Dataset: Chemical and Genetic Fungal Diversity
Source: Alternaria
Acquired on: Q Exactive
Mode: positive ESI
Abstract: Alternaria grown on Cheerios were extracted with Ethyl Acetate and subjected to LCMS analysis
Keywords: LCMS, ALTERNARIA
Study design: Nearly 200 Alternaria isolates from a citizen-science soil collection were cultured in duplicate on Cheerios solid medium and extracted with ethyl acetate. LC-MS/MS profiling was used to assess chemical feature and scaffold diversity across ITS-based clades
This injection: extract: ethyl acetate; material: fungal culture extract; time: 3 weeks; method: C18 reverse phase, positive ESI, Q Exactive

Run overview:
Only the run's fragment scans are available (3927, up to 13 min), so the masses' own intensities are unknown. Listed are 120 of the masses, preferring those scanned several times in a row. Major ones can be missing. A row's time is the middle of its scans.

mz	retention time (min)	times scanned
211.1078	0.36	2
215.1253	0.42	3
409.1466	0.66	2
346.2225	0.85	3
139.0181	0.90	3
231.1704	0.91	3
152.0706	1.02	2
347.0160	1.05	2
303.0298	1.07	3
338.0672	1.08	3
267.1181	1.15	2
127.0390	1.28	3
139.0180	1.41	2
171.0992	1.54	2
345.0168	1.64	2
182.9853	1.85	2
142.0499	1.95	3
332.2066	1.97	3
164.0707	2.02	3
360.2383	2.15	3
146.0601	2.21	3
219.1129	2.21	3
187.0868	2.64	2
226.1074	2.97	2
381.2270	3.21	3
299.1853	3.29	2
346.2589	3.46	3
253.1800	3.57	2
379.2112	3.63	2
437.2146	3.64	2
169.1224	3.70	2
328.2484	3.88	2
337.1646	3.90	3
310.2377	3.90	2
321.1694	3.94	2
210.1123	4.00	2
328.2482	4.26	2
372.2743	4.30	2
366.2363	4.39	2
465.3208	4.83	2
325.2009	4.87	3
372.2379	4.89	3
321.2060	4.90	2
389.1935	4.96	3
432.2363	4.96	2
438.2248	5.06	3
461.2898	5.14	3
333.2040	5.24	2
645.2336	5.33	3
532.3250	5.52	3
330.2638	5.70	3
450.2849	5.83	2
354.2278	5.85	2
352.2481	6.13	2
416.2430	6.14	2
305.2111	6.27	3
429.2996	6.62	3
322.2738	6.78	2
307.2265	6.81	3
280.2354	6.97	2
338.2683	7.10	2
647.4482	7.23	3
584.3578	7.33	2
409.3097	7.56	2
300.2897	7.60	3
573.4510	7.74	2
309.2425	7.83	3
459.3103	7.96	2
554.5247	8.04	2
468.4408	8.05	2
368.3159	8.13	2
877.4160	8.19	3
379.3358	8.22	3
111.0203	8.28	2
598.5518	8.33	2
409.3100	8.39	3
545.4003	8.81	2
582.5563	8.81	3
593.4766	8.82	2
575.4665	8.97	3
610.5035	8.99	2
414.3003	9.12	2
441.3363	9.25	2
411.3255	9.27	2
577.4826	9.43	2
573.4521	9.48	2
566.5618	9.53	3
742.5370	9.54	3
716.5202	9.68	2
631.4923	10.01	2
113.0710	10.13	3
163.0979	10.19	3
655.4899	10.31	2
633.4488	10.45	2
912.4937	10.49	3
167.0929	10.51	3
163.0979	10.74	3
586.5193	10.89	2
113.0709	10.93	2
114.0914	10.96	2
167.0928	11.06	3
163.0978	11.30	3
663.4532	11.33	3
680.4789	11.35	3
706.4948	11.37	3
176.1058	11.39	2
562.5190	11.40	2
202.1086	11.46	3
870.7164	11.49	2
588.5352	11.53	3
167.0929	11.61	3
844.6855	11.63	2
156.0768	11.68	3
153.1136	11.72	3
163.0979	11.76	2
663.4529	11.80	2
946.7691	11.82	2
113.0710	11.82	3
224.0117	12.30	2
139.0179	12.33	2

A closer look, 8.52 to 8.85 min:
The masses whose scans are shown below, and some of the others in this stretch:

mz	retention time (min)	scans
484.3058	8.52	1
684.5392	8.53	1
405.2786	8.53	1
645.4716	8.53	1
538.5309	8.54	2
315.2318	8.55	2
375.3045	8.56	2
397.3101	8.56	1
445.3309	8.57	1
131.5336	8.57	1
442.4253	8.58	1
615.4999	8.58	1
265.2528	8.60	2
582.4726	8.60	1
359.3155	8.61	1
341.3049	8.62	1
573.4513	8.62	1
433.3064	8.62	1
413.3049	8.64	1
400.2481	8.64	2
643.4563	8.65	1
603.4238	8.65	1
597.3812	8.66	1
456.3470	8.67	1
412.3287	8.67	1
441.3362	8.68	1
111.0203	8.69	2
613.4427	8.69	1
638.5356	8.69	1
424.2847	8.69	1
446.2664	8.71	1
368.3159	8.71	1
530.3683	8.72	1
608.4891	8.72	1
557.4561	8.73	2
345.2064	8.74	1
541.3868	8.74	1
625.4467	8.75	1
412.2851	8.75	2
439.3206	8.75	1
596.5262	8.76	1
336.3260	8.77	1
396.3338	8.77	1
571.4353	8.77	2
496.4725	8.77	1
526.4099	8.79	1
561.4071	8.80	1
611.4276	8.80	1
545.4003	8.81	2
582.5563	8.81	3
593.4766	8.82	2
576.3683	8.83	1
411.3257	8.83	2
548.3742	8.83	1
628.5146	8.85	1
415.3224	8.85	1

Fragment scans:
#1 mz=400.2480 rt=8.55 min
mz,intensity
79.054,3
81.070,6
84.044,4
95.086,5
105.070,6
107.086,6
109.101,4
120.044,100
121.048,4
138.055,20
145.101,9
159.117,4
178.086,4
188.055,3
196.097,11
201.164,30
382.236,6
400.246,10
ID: C24H34NO4+; most likely C24H33NO4 as [M+H]+. No structure assigned. (p = 0.80).
Fragment ions:
- 81.070 = C6H9+
- 95.086 = C7H11+
- 105.070 = C8H9+
- 107.086 = C8H11+
- 120.044 = C7H6NO+
- 138.055 = C7H8NO2+
- 145.101 = C11H13+
- 159.117 = C12H15+
- 178.086 = C10H12NO2+
- 196.097 = C10H14NO3+
- 201.164 = C15H21+
- 400.246 = C24H34NO4+ (precursor)

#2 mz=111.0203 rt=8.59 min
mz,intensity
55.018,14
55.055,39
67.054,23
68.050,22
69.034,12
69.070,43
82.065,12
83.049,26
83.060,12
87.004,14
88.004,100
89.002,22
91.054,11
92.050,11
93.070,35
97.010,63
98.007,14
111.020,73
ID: By mass alone: 55.018 C3H3O+. Formula: undetermined. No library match.

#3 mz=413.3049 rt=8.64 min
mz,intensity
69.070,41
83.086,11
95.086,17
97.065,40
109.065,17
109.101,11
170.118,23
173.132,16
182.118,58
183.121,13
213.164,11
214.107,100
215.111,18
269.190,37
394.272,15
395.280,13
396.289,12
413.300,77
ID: By mass alone: 173.132 C13H17+, 170.118 C9H16NO2+, 109.101 C8H13+, 109.065 C7H9O+, 97.065 C6H9O+, 95.086 C7H11+, 83.086 C6H11+, 69.070 C5H9+. Formula: undetermined. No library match.

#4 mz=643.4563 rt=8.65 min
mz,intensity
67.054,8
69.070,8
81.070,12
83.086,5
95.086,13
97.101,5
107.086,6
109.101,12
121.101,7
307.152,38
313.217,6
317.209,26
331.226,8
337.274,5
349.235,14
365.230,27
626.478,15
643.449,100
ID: By mass alone: 109.101 C8H13+, 107.086 C8H11+, 97.101 C7H13+, 95.086 C7H11+, 83.086 C6H11+, 81.070 C6H9+, 69.070 C5H9+, 67.054 C5H7+. Formula: undetermined. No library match.

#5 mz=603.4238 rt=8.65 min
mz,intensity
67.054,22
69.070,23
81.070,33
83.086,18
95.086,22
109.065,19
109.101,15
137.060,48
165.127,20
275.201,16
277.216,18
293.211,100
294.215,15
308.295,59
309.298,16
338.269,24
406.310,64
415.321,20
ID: Best ion formula, uncertain: C36H59O7+. (p = 0.77).
Fragment ions:
- 67.054 = C5H7+
- 69.070 = C5H9+
- 81.070 = C6H9+
- 83.086 = C6H11+
- 95.086 = C7H11+
- 109.065 = C7H9O+
- 109.101 = C8H13+
- 137.060 = C8H9O2+
- 165.127 = C11H17O+
- 275.201 = C18H27O2+
- 277.216 = C18H29O2+
- 293.211 = C18H29O3+
- 415.321 = C27H43O3+

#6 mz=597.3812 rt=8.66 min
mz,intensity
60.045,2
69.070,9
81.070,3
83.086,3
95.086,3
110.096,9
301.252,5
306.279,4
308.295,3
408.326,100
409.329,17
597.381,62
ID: By mass alone: 110.096 C7H12N+, 69.070 C5H9+. Formula: undetermined. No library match.

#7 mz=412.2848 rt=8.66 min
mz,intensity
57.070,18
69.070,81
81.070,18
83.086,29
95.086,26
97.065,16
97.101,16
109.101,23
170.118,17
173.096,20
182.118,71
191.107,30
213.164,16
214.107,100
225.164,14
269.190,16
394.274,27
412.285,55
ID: C26H38NO3+; most likely C26H37NO3 as [M+H]+. No structure assigned. (p = 0.79).
Fragment ions:
- 57.070 = C4H9+
- 69.070 = C5H9+
- 81.070 = C6H9+
- 83.086 = C6H11+
- 95.086 = C7H11+
- 97.065 = C6H9O+
- 97.101 = C7H13+
- 109.101 = C8H13+
- 170.118 = C9H16NO2+
- 173.096 = C12H13O+
- 182.118 = C10H16NO2+
- 191.107 = C12H15O2+
- 213.164 = C16H21+
- 225.164 = C17H21+
- 269.190 = C19H25O+
- 394.274 = C26H36NO2+ loss of H2O
- 412.285 = C26H38NO3+ (precursor)

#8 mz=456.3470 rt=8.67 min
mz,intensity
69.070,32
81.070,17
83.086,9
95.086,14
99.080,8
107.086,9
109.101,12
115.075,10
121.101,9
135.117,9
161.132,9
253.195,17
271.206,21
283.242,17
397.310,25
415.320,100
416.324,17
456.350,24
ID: Best ion formula, uncertain: C29H46NO3+. (p = 0.55).
Fragment ions:
- 69.070 = C5H9+
- 81.070 = C6H9+
- 83.086 = C6H11+
- 95.086 = C7H11+
- 99.080 = C6H11O+
- 107.086 = C8H11+
- 109.101 = C8H13+
- 115.075 = C6H11O2+
- 161.132 = C12H17+
- 253.195 = C19H25+
- 271.206 = C19H27O+
- 283.242 = C21H31+
- 397.310 = C27H41O2+ loss of C2H5NO
- 415.320 = C27H43O3+ loss of C2H3N
- 456.350 = C29H46NO3+ (precursor)

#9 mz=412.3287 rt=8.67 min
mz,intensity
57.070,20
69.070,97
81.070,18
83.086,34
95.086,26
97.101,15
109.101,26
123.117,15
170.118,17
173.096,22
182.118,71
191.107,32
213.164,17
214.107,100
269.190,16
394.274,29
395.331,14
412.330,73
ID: Best ion formula, uncertain: C28H43O2+. What was isolated is the M+1 isotope of that ion. (p = 0.57)

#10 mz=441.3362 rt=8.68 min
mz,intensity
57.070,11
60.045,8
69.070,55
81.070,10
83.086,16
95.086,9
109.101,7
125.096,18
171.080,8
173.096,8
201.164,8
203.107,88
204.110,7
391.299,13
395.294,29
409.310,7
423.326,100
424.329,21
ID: Composition C29H45O3+; not identified further. (p = 1.00).
Fragment ions:
- 57.070 = C4H9+
- 69.070 = C5H9+
- 81.070 = C6H9+
- 83.086 = C6H11+
- 95.086 = C7H11+
- 109.101 = C8H13+
- 125.096 = C8H13O+
- 171.080 = C12H11O+
- 173.096 = C12H13O+
- 201.164 = C15H21+
- 203.107 = C13H15O2+
- 391.299 = C28H39O+
- 395.294 = C27H39O2+ loss of C2H6O
- 409.310 = C28H41O2+ loss of CH4O
- 423.326 = C29H43O2+ loss of H2O

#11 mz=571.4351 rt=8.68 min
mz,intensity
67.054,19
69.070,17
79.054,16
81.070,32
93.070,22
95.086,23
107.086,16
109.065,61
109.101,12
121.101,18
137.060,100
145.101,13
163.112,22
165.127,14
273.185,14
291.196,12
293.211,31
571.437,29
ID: Composition C36H59O5+; not identified further. (p = 0.92).
Fragment ions:
- 67.054 = C5H7+
- 69.070 = C5H9+
- 79.054 = C6H7+
- 81.070 = C6H9+
- 93.070 = C7H9+
- 95.086 = C7H11+
- 107.086 = C8H11+
- 109.065 = C7H9O+
- 109.101 = C8H13+
- 137.060 = C8H9O2+
- 145.101 = C11H13+
- 163.112 = C11H15O+
- 165.127 = C11H17O+
- 273.185 = C18H25O2+
- 291.196 = C18H27O3+
- 293.211 = C18H29O3+
- 571.437 = C36H59O5+ (precursor)

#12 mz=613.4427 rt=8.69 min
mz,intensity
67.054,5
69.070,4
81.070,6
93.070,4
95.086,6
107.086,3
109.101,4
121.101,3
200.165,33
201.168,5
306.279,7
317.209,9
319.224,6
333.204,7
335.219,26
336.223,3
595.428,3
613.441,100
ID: Best ion formula, uncertain: C33H61N2O8+. This scan alone may not settle the call. (p = 0.78).
Fragment ions:
- 67.054 = C5H7+
- 69.070 = C5H9+
- 81.070 = C6H9+
- 93.070 = C7H9+
- 95.086 = C7H11+
- 107.086 = C8H11+
- 109.101 = C8H13+
- 200.165 = C11H22NO2+
- 306.279 = C20H36NO+
- 319.224 = C15H31N2O5+
- 613.441 = C33H61N2O8+ (precursor)

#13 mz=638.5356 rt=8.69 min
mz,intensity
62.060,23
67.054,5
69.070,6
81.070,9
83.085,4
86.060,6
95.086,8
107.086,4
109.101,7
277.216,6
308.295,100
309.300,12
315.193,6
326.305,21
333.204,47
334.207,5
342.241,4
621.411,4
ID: Best ion formula, uncertain: C38H72NO6+. This scan alone may not settle the call. (p = 0.69).
Fragment ions:
- 62.060 = C2H8NO+
- 67.054 = C5H7+
- 69.070 = C5H9+
- 81.070 = C6H9+
- 86.060 = C4H8NO+
- 95.086 = C7H11+
- 109.101 = C8H13+
- 277.216 = C18H29O2+
- 308.295 = C20H38NO+
- 326.305 = C20H40NO2+

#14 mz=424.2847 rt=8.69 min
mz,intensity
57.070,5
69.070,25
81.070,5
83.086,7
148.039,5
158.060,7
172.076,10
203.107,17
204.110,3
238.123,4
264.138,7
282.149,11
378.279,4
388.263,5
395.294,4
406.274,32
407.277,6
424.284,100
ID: C27H38NO3+; most likely C27H37NO3 as [M+H]+. No structure assigned. (p = 0.80).
Fragment ions:
- 57.070 = C4H9+
- 69.070 = C5H9+
- 81.070 = C6H9+
- 83.086 = C6H11+
- 148.039 = C8H6NO2+
- 158.060 = C10H8NO+
- 172.076 = C11H10NO+
- 203.107 = C13H15O2+
- 238.123 = C16H16NO+
- 264.138 = C18H18NO+
- 282.149 = C18H20NO2+
- 378.279 = C26H36NO+ loss of CH2O2
- 388.263 = C27H34NO+ loss of 2 H2O
- 406.274 = C27H36NO2+ loss of H2O
- 424.284 = C27H38NO3+ (precursor)

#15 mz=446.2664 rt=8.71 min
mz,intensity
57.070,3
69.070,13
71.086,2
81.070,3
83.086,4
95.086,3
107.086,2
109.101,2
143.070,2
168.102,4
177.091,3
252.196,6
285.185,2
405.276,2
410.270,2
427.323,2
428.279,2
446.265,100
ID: Elutes with scan 14, and together they fit one molecule, C27H37NO3, as [M+H]+ there and [M+Na]+ here. That would make the ion C27H37NNaO3+.
Fragment ions:
- 57.070 = C4H9+
- 69.070 = C5H9+
- 71.086 = C5H11+
- 81.070 = C6H9+
- 83.086 = C6H11+
- 95.086 = C7H11+
- 107.086 = C8H11+
- 109.101 = C8H13+
- 143.070 = C7H11O3+
- 168.102 = C9H14NO2+
- 177.091 = C11H13O2+
- 252.196 = C15H26NO2+
- 285.185 = C19H25O2+
- 410.270 = C26H36NO3+ loss of CHNa
- 446.265 = C27H37NNaO3+ (precursor)

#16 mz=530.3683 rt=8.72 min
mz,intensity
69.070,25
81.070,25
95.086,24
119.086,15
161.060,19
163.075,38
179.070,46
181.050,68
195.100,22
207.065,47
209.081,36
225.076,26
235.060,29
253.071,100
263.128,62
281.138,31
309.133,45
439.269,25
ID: C28H52NO8+; most likely C28H48O8 as [M+NH4]+. No structure assigned. (p = 0.84).
Fragment ions:
- 69.070 = C5H9+
- 81.070 = C6H9+
- 95.086 = C7H11+
- 119.086 = C9H11+
- 161.060 = C10H9O2+
- 163.075 = C10H11O2+
- 179.070 = C10H11O3+
- 181.050 = C9H9O4+
- 207.065 = C11H11O4+
- 209.081 = C11H13O4+
- 225.076 = C11H13O5+
- 235.060 = C12H11O5+
- 253.071 = C12H13O6+
- 263.128 = C15H19O4+
- 281.138 = C15H21O5+

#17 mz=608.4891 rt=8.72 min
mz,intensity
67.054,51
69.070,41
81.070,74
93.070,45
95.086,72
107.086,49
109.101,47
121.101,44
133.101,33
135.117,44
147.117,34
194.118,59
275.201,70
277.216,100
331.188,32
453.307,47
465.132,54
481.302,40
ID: Formula candidates: C36H66NO6+ 0.69. If C36H66NO6+: assigned product ions: 277.216 C18H29O2+, 275.201 C18H27O2+, 194.118 C11H16NO2+, 109.101 C8H13+, 107.086 C8H11+, 95.086 C7H11+, 93.070 C7H9+, 81.070 C6H9+, 69.070 C5H9+, 67.054 C5H7+. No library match.

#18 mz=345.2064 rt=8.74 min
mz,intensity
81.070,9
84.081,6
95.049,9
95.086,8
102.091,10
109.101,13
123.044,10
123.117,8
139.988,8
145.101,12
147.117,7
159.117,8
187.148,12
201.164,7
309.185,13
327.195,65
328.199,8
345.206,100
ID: C21H29O4+; most likely C21H28O4 as [M+H]+. No structure assigned. (p = 0.84).
Fragment ions:
- 81.070 = C6H9+
- 95.049 = C6H7O+
- 95.086 = C7H11+
- 109.101 = C8H13+
- 123.044 = C7H7O2+
- 123.117 = C9H15+
- 145.101 = C11H13+
- 159.117 = C12H15+
- 187.148 = C14H19+
- 201.164 = C15H21+
- 309.185 = C21H25O2+ loss of 2 H2O
- 327.195 = C21H27O3+ loss of H2O
- 345.206 = C21H29O4+ (precursor)
Chance of each structure for C21H28O4 [M+H]+:
- CC(C=O)=CCCC(C)C1=CCC2(C)OC3=C(CC12)C(=O)CCC3O, p=0.10
- other, p=0.90

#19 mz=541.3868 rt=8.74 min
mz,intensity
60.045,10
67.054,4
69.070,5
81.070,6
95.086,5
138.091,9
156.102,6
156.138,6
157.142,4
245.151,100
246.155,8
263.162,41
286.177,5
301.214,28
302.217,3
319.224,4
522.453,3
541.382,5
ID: By mass alone: 156.138 C9H18NO+, 156.102 C8H14NO2+, 138.091 C8H12NO+, 95.086 C7H11+, 81.070 C6H9+, 60.045 C2H6NO+. Formula: undetermined. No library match.

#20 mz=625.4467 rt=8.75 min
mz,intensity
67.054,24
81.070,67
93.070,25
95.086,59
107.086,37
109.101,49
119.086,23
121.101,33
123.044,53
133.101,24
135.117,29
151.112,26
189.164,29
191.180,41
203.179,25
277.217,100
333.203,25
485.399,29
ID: Best ion formula, uncertain: C39H61O6+. (p = 0.88).
Fragment ions:
- 67.054 = C5H7+
- 81.070 = C6H9+
- 93.070 = C7H9+
- 95.086 = C7H11+
- 107.086 = C8H11+
- 109.101 = C8H13+
- 119.086 = C9H11+
- 123.044 = C7H7O2+
- 151.112 = C10H15O+
- 189.164 = C14H21+
- 191.180 = C14H23+
- 203.179 = C15H23+
- 277.217 = C18H29O2+
- 485.399 = C32H53O3+

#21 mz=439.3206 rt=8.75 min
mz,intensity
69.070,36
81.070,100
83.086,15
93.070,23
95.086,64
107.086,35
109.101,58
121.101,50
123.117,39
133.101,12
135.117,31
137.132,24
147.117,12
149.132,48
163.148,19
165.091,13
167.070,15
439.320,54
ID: Composition C29H43O3+; not identified further. (p = 1.00). Likely class: Prenol lipids.
Fragment ions:
- 69.070 = C5H9+
- 81.070 = C6H9+
- 83.086 = C6H11+
- 93.070 = C7H9+
- 95.086 = C7H11+
- 107.086 = C8H11+
- 109.101 = C8H13+
- 123.117 = C9H15+
- 137.132 = C10H17+
- 149.132 = C11H17+
- 163.148 = C12H19+
- 165.091 = C10H13O2+
- 167.070 = C9H11O3+
- 439.320 = C29H43O3+ (precursor)
Chance of each structure:
- CC(C)=CCCC(C)=CCCC(C)=CCCC(C)(O)CCC12OC1(C)C(=O)C(C)=C(C)C2=O as [M+H-H2O]+, p=0.18
- CC(C)=CCCC(C)=CCCC(C)=CCCC(C)(O)CCC1=C(C)C(=O)C2(C)OC2(C)C1=O as [M+H-H2O]+, p=0.07
- CC(C)=CCCC(C)=CCCC(C)=CCCC1(C)CCc2c(C=O)c(O)c(C)c(C)c2O1 as [M+H]+, p=0.07
- other, p=0.68

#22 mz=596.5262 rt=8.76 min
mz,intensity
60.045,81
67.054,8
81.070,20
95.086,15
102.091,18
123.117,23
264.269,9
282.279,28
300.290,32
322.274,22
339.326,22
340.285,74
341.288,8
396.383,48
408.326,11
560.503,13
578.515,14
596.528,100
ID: C36H70NO5+; most likely C36H69NO5 as [M+H]+. No structure assigned. This scan alone may not settle the call. (p = 0.75).
Fragment ions:
- 60.045 = C2H6NO+
- 67.054 = C5H7+
- 81.070 = C6H9+
- 95.086 = C7H11+
- 102.091 = C5H12NO+
- 123.117 = C9H15+
- 264.269 = C18H34N+
- 282.279 = C18H36NO+
- 300.290 = C18H38NO2+
- 322.274 = C20H36NO2+
- 339.326 = C22H43O2+
- 340.285 = C20H38NO3+
- 396.383 = C25H50NO2+
- 560.503 = C36H66NO3+ loss of 2 H2O
- 578.515 = C36H68NO4+ loss of H2O
- 596.528 = C36H70NO5+ (precursor)

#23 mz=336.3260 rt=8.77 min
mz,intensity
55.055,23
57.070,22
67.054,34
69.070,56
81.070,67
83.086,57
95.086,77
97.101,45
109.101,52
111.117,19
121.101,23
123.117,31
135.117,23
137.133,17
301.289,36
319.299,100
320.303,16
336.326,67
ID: C22H42NO+; most likely C22H41NO as [M+H]+. No structure assigned. (p = 0.93).
Fragment ions:
- 55.055 = C4H7+
- 57.070 = C4H9+
- 67.054 = C5H7+
- 69.070 = C5H9+
- 81.070 = C6H9+
- 83.086 = C6H11+
- 95.086 = C7H11+
- 97.101 = C7H13+
- 109.101 = C8H13+
- 111.117 = C8H15+
- 123.117 = C9H15+
- 137.133 = C10H17+
- 301.289 = C22H37+ loss of H2O + NH3
- 319.299 = C22H39O+ loss of NH3
- 336.326 = C22H42NO+ (precursor)

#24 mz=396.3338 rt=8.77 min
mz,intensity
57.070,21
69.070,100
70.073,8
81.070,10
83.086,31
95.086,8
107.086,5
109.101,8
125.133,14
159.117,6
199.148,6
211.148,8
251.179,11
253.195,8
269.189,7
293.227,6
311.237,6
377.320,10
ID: Best ion formula, uncertain: C28H43O+. (p = 0.88) Likely class: Steroids and steroid derivatives. What was isolated is the M+1 isotope of that ion.

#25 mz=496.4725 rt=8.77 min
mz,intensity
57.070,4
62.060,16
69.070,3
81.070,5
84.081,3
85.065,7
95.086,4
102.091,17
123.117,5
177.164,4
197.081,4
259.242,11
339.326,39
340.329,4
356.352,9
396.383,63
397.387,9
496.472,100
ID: C31H62NO3+; most likely C31H61NO3 as [M+H]+. No structure assigned. (p = 0.90).
Fragment ions:
- 57.070 = C4H9+
- 62.060 = C2H8NO+
- 69.070 = C5H9+
- 81.070 = C6H9+
- 84.081 = C5H10N+
- 85.065 = C5H9O+
- 95.086 = C7H11+
- 102.091 = C5H12NO+
- 123.117 = C9H15+
- 177.164 = C13H21+
- 259.242 = C19H31+
- 339.326 = C22H43O2+
- 356.352 = C22H46NO2+
- 396.383 = C25H50NO2+
- 496.472 = C31H62NO3+ (precursor)
Chance of each structure for C31H61NO3 [M+H]+:
- CCCCCCCCCCCCCCCCCCCC(=O)OCCN1C(C)(C)CC(O)CC1(C)C (in silico), p=0.15
- other, p=0.85

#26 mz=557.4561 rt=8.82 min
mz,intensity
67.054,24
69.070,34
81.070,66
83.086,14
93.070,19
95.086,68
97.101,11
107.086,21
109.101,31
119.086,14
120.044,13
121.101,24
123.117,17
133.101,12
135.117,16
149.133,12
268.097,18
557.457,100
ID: Composition C36H61O4+; not identified further. (p = 1.00). Likely class: Fatty Acyls.
Fragment ions:
- 67.054 = C5H7+
- 69.070 = C5H9+
- 81.070 = C6H9+
- 83.086 = C6H11+
- 93.070 = C7H9+
- 95.086 = C7H11+
- 97.101 = C7H13+
- 107.086 = C8H11+
- 109.101 = C8H13+
- 119.086 = C9H11+
- 123.117 = C9H15+
- 149.133 = C11H17+
- 557.457 = C36H61O4+ (precursor)

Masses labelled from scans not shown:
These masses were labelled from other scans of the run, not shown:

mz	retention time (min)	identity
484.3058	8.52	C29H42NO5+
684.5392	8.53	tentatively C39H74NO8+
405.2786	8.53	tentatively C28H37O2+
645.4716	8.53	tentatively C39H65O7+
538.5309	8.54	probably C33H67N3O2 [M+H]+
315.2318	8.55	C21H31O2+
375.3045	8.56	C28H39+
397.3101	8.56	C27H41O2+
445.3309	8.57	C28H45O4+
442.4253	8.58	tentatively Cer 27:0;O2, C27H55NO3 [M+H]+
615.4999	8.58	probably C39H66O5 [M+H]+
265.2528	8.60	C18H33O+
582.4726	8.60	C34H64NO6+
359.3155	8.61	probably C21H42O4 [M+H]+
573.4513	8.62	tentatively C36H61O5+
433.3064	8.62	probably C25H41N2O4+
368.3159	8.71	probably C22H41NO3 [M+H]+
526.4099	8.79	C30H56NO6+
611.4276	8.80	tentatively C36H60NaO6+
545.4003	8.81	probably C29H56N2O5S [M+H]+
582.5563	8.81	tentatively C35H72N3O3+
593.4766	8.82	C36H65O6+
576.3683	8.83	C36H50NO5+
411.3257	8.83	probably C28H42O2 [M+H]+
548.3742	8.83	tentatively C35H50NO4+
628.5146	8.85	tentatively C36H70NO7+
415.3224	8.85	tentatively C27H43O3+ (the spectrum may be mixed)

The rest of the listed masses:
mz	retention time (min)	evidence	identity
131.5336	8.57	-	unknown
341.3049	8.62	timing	probably [M+H-H2O]+ of the molecule that gives 359.3155 (C21H42O4)
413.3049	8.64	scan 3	unknown
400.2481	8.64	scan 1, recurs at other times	probably C24H33NO4 [M+H]+ (perhaps background, or a peak's tail)
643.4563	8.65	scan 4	unknown
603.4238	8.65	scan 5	tentatively C36H59O7+
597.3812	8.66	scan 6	unknown
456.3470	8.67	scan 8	tentatively C29H46NO3+
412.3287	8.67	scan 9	perhaps an isotope peak of C28H43O2+
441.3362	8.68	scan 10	C29H45O3+
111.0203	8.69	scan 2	unknown
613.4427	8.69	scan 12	tentatively C33H61N2O8+
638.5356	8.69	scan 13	tentatively C38H72NO6+
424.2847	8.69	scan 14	probably C27H37NO3 [M+H]+
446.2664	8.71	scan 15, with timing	probably [M+Na]+ of the molecule that gives 424.2847 (C27H37NO3)
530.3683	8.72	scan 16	probably C28H48O8 [M+NH4]+
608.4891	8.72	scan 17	unknown
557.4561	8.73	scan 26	C36H61O4+
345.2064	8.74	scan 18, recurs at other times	probably C21H28O4 [M+H]+ (perhaps background, or a peak's tail)
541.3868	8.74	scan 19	unknown
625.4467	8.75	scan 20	tentatively C39H61O6+
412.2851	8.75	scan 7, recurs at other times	probably C26H37NO3 [M+H]+ (perhaps background, or a peak's tail)
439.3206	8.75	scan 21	C29H43O3+
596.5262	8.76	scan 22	probably C36H69NO5 [M+H]+
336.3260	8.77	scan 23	probably C22H41NO [M+H]+
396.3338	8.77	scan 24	perhaps an isotope peak of C28H43O+
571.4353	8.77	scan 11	C36H59O5+
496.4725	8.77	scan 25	probably C31H61NO3 [M+H]+
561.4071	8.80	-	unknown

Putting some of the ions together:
- At 8.61 min, 2 masses probably come from one molecule, C21H42O4: 359.3155 [M+H]+ and 341.3049 [M+H-H2O]+.
- At 8.69 min, 2 masses probably come from one molecule, C27H37NO3: 424.2847 [M+H]+ and 446.2664 [M+Na]+.